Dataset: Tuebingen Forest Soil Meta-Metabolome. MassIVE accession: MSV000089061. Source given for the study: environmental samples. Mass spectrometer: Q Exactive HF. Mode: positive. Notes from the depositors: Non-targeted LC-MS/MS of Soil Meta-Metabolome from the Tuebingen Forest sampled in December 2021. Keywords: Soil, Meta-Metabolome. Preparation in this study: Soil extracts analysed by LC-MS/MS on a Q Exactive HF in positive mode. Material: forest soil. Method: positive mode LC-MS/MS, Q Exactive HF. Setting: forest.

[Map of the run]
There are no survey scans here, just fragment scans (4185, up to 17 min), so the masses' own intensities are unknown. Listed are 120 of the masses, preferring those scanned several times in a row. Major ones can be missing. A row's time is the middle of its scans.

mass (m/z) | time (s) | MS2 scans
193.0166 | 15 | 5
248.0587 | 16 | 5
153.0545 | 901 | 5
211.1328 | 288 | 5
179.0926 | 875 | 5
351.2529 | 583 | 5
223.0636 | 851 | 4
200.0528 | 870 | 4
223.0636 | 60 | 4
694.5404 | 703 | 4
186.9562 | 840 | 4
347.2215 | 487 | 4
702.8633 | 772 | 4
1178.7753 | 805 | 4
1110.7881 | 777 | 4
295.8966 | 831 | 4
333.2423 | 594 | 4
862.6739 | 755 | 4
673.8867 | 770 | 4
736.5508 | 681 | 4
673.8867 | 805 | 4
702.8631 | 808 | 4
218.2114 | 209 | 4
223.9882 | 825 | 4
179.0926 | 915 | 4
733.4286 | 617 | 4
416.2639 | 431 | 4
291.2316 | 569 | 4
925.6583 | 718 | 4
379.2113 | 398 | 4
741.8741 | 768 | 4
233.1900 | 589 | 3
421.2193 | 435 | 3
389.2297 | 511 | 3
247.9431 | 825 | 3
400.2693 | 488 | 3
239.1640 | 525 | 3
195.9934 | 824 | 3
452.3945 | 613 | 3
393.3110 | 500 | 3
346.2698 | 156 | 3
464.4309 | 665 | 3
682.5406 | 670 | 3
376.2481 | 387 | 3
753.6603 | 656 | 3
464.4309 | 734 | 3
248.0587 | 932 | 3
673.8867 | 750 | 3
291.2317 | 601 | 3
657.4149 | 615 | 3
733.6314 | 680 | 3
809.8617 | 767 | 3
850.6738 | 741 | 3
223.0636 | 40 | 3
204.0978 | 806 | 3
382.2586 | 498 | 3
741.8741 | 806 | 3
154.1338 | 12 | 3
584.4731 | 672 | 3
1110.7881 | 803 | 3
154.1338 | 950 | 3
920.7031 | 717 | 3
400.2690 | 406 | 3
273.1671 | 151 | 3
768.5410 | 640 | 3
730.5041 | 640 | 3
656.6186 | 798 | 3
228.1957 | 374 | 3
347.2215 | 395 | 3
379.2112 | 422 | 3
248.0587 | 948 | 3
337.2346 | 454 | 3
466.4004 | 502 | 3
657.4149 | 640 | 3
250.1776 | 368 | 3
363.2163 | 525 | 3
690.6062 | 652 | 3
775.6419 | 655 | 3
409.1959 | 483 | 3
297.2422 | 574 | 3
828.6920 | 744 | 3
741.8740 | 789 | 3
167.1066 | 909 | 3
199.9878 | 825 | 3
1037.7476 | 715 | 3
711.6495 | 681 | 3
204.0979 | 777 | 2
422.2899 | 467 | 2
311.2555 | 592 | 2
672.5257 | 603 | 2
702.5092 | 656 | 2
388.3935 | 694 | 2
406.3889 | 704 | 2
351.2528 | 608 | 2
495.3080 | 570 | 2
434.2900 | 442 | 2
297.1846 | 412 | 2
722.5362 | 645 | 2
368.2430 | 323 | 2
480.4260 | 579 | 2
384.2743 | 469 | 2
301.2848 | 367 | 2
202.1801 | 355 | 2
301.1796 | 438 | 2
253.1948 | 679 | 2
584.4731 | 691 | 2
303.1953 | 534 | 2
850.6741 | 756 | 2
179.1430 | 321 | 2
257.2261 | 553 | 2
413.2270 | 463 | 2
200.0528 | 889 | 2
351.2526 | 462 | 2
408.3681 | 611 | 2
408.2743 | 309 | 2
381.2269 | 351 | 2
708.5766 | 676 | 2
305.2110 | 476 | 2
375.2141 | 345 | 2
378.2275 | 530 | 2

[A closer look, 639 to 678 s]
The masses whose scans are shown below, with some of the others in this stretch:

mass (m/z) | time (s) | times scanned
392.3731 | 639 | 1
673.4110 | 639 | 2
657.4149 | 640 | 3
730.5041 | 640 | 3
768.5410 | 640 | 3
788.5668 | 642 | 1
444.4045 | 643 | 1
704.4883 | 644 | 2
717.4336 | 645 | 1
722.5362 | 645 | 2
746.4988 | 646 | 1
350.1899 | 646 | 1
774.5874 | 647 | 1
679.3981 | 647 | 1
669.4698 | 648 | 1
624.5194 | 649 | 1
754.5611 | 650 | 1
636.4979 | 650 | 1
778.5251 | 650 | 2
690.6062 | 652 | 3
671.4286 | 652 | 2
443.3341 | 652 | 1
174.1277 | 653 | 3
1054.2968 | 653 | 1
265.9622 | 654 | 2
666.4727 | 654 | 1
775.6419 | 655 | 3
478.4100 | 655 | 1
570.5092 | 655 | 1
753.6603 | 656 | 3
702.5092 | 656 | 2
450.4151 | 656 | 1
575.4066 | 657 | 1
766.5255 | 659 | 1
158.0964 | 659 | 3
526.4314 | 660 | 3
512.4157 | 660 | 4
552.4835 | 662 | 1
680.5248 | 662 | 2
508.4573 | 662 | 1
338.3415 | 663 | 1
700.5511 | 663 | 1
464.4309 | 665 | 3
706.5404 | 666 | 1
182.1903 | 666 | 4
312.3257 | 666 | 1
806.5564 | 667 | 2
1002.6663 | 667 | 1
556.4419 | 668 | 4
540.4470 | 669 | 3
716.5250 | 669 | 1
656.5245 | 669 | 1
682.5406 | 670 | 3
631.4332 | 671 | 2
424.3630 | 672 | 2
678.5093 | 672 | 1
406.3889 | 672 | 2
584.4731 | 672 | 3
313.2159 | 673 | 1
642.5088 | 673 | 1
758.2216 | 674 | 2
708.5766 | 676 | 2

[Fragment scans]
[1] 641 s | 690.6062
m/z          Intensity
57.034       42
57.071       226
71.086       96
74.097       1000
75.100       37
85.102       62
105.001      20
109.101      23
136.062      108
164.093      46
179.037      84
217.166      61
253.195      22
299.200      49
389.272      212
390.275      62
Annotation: Small ions: 136.062 C5H6N5+, 85.102 C6H13+.

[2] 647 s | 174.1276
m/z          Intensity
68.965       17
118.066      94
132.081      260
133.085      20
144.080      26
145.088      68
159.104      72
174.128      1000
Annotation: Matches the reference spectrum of 2,2,4-Trimethyl-1,2-dihydroquinoline. Formula C12H15N, ion [M+H]+, structure CC1=CC(C)(C)Nc2ccccc21. Belongs to Organoheterocyclic compounds / Quinolines and derivatives.
Peak assignments:
m/z 118.066 C8H8N+ loss of C4H8
m/z 132.081 C9H10N+ loss of C3H6
m/z 144.080 C10H10N+ loss of C2H6
m/z 145.088 C10H11N+•
m/z 159.104 C11H13N+•
m/z 174.128 precursor

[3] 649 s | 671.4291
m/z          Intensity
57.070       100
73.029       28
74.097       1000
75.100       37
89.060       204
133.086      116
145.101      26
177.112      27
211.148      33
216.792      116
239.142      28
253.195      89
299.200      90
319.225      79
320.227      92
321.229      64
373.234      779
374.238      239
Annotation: Small ions: 89.060 C4H9O2+, 74.097 C4H12N+.

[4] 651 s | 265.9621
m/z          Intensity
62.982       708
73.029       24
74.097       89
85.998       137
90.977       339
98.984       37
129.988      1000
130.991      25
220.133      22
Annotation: Reads as inorganic or metal-containing ion.

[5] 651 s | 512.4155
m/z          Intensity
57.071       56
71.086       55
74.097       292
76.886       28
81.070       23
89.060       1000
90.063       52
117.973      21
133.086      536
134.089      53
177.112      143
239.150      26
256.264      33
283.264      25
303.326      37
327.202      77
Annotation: Best ion formula, uncertain: C26H58NO8+. Likely class: Organooxygen compounds.
Peak assignments:
m/z 57.071 C4H9+
m/z 71.086 C5H11+
m/z 89.060 C4H9O2+
m/z 177.112 C8H17O4+
m/z 327.202 C14H31O8+

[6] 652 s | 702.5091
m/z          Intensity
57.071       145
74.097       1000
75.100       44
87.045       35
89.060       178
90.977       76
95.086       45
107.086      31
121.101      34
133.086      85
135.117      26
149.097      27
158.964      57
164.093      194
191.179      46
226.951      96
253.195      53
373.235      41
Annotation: Small ions: 164.093 C7H10N5+, 89.060 C4H9O2+.

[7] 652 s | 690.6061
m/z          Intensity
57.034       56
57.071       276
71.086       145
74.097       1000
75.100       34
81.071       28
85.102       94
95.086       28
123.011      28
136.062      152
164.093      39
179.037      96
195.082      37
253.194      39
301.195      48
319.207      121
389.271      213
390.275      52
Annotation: Small ions: 136.062 C5H6N5+, 85.102 C6H13+, 74.097 C4H12N+.

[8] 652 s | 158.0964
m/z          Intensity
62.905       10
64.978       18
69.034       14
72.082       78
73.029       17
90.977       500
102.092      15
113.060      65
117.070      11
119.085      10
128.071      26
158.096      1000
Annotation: Composition C11H12N+; not identified further. Possibly formed in the source.

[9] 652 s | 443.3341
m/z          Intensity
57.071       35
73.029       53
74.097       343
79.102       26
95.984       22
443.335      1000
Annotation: Composition C23H48NaO6+; not identified further. This ion alone may not settle the call.

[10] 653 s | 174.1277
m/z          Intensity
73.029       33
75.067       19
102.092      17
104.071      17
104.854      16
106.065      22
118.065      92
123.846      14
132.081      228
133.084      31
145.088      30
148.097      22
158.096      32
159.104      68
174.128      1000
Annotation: Likely 2,2,4-Trimethyl-1,2-dihydroquinoline, CC1=CC(C)(C)Nc2ccccc21 (C12H15N, [M+H]+). Likely class: Quinolines and derivatives.
Peak assignments:
m/z 106.065 C7H8N+ loss of C5H8
m/z 118.065 C8H8N+ loss of C4H8
m/z 132.081 C9H10N+ loss of C3H6
m/z 145.088 C10H11N+•
m/z 158.096 C11H12N+ loss of CH4
m/z 159.104 C11H13N+•
m/z 174.128 precursor
Chance of each structure for C12H15N [M+H]+:
2,2,4-Trimethyl-1,2-dihydroquinoline, CC1=CC(C)(C)Nc2ccccc21 73%
something else 27%

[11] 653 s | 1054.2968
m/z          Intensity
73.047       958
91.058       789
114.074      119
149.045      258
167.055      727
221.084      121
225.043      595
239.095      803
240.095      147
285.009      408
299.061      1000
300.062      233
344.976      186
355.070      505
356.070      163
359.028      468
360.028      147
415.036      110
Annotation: Reads as siloxane background ion.

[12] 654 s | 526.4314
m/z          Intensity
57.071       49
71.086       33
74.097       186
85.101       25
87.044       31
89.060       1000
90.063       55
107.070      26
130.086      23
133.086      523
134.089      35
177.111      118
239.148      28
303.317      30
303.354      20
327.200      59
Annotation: Best ion formula, uncertain: C27H60NO8+. Likely class: Organooxygen compounds.
Peak assignments:
m/z 57.071 C4H9+
Chance of each structure for C27H56O8 [M+NH4]+:
CCCCCCCCCCCCCOCCOCCOCCOCCOCCOCCOCCO 24%
CC(C)CCCCCCCCCCOCCOCCOCCOCCOCCOCCOCCO 3%
CCCCCCCCCCCC(C)OCCOCCOCCOCCOCCOCCOCCO (in silico) 3%
something else 70%

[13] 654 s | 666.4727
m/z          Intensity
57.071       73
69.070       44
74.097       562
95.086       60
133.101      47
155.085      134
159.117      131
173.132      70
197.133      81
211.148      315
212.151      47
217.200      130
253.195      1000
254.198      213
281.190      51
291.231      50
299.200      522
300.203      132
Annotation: Small ions: 173.132 C13H17+, 159.117 C12H15+, 155.085 C12H11+, 95.086 C7H11+, 74.097 C4H12N+.

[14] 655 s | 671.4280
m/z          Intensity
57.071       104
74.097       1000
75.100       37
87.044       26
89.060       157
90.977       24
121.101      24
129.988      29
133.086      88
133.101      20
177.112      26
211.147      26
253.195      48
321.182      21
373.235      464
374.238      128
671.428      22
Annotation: Small ions: 89.060 C4H9O2+.

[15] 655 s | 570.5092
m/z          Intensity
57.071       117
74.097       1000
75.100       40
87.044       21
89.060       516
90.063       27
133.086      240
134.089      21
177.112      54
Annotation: Small ions: 89.060 C4H9O2+.

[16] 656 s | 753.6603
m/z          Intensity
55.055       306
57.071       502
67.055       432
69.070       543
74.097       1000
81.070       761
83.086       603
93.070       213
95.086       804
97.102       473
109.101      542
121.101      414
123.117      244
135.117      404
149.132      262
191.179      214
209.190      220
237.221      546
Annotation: Small ions: 149.132 C11H17+, 135.117 C10H15+, 123.117 C9H15+, 109.101 C8H13+, 97.102 C7H13+, 95.086 C7H11+, 93.070 C7H9+, 83.086 C6H11+, 81.070 C6H9+, 74.097 C4H12N+, 69.070 C5H9+.

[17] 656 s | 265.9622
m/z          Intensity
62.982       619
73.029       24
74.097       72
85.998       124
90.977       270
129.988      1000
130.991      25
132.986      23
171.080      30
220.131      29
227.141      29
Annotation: Reads as inorganic or metal-containing ion.

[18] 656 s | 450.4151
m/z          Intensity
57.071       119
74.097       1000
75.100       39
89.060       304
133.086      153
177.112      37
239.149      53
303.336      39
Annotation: Best ion formula, uncertain: C25H56NO5+.
Peak assignments:
m/z 57.071 C4H9+

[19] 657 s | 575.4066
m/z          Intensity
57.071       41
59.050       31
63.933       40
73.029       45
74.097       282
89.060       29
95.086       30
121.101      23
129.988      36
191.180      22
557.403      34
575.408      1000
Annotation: Small ions: 95.086 C7H11+, 89.060 C4H9O2+, 73.029 C3H5O2+.

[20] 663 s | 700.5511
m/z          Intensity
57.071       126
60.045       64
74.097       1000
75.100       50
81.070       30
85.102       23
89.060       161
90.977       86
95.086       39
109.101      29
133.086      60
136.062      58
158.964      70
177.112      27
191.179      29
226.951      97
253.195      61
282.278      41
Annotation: Small ions: 136.062 C5H6N5+, 89.060 C4H9O2+.

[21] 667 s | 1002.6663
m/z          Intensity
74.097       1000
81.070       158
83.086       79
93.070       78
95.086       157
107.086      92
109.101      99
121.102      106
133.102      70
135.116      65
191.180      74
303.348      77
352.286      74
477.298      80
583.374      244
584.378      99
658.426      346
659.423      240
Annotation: Small ions: 109.101 C8H13+, 107.086 C8H11+, 95.086 C7H11+, 93.070 C7H9+, 83.086 C6H11+, 81.070 C6H9+.

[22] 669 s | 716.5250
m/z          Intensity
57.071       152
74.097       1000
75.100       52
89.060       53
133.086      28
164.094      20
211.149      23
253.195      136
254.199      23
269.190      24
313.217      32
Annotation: Small ions: 89.060 C4H9O2+, 74.097 C4H12N+.

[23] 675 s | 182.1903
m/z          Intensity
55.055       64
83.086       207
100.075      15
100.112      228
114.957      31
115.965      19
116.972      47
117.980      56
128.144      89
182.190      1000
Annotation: Composition C12H24N+; not identified further. Likely class: Organonitrogen compounds.
Peak assignments:
m/z 55.055 C4H7+
m/z 83.086 C6H11+ loss of C6H13N
m/z 100.112 C6H14N+ loss of C6H10
m/z 128.144 C8H18N+ loss of C4H6
m/z 182.190 precursor

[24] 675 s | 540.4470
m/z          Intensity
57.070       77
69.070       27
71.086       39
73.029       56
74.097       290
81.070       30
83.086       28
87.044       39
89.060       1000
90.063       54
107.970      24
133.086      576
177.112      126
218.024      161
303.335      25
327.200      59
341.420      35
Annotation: Composition C28H62NO8+; not identified further. Likely class: Organooxygen compounds.
Peak assignments:
m/z 57.070 C4H9+
m/z 73.029 C3H5O2+

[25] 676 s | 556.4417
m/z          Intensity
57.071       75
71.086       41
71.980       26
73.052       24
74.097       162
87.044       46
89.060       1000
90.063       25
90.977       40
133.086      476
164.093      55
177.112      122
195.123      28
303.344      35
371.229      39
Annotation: Likely formula C28H58O9 ([M+NH4]+, ion C28H62NO9+). Likely class: Organooxygen compounds.
Peak assignments:
m/z 57.071 C4H9+
m/z 71.086 C5H11+
m/z 87.044 C4H7O2+
m/z 89.060 C4H9O2+
m/z 177.112 C8H17O4+
Chance of each structure for C28H58O9 [M+NH4]+:
Octaethylene glycol monododecyl ether, CCCCCCCCCCCCOCCOCCOCCOCCOCCOCCOCCOCCO 62%
something else 38%

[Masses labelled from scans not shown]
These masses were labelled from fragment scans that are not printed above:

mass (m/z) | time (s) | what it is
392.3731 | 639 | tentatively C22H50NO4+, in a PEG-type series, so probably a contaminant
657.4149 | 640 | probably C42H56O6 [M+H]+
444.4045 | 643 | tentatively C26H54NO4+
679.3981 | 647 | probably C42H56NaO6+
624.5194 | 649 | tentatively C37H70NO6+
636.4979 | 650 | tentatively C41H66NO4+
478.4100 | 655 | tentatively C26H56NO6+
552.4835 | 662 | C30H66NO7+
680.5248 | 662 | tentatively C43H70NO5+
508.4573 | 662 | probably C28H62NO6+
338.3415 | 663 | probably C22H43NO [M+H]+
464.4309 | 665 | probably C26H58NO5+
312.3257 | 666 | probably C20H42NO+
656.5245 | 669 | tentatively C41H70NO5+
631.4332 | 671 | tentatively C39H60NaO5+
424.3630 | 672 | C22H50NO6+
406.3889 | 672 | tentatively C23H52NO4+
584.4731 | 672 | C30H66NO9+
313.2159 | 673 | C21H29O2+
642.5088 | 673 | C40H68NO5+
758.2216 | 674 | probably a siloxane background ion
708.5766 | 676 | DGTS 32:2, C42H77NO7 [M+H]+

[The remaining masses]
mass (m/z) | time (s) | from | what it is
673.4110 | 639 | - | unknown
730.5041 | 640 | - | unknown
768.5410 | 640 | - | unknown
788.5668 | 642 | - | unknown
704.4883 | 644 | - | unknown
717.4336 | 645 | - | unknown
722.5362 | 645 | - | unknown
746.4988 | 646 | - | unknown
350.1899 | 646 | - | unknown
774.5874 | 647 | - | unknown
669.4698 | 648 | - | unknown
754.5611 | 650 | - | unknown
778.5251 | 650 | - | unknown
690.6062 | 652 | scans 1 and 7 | unknown
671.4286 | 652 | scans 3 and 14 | unknown
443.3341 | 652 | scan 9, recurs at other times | probably C23H48NaO6+ (perhaps background, or a peak's tail)
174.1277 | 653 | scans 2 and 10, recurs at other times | putatively 2,2,4-Trimethyl-1,2-dihydroquinoline, C12H15N [M+H]+, usually a lab contaminant (perhaps background, or a peak's tail)
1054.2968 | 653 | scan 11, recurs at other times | probably a siloxane background ion (perhaps background, or a peak's tail)
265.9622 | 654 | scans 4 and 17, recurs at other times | probably an inorganic or metal-containing ion (perhaps background, or a peak's tail)
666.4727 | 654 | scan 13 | unknown
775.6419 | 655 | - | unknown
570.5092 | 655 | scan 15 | unknown
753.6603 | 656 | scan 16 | unknown
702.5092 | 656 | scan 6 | unknown
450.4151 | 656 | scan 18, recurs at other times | tentatively C25H56NO5+ (perhaps background, or a peak's tail)
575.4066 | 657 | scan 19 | unknown
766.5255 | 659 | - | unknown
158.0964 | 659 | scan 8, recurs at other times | probably C11H12N+ (perhaps background, or a peak's tail)
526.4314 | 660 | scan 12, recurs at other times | tentatively C27H60NO8+ (perhaps background, or a peak's tail)
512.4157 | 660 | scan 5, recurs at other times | tentatively C26H58NO8+ (perhaps background, or a peak's tail)
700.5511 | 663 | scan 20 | unknown
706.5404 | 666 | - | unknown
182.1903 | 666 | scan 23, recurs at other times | C12H24N+ (perhaps background, or a peak's tail)
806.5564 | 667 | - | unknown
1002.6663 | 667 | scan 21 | unknown
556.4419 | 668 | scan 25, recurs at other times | probably C28H58O9 [M+NH4]+ (perhaps background, or a peak's tail)
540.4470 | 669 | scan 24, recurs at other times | C28H62NO8+ (perhaps background, or a peak's tail)
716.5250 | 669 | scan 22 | unknown
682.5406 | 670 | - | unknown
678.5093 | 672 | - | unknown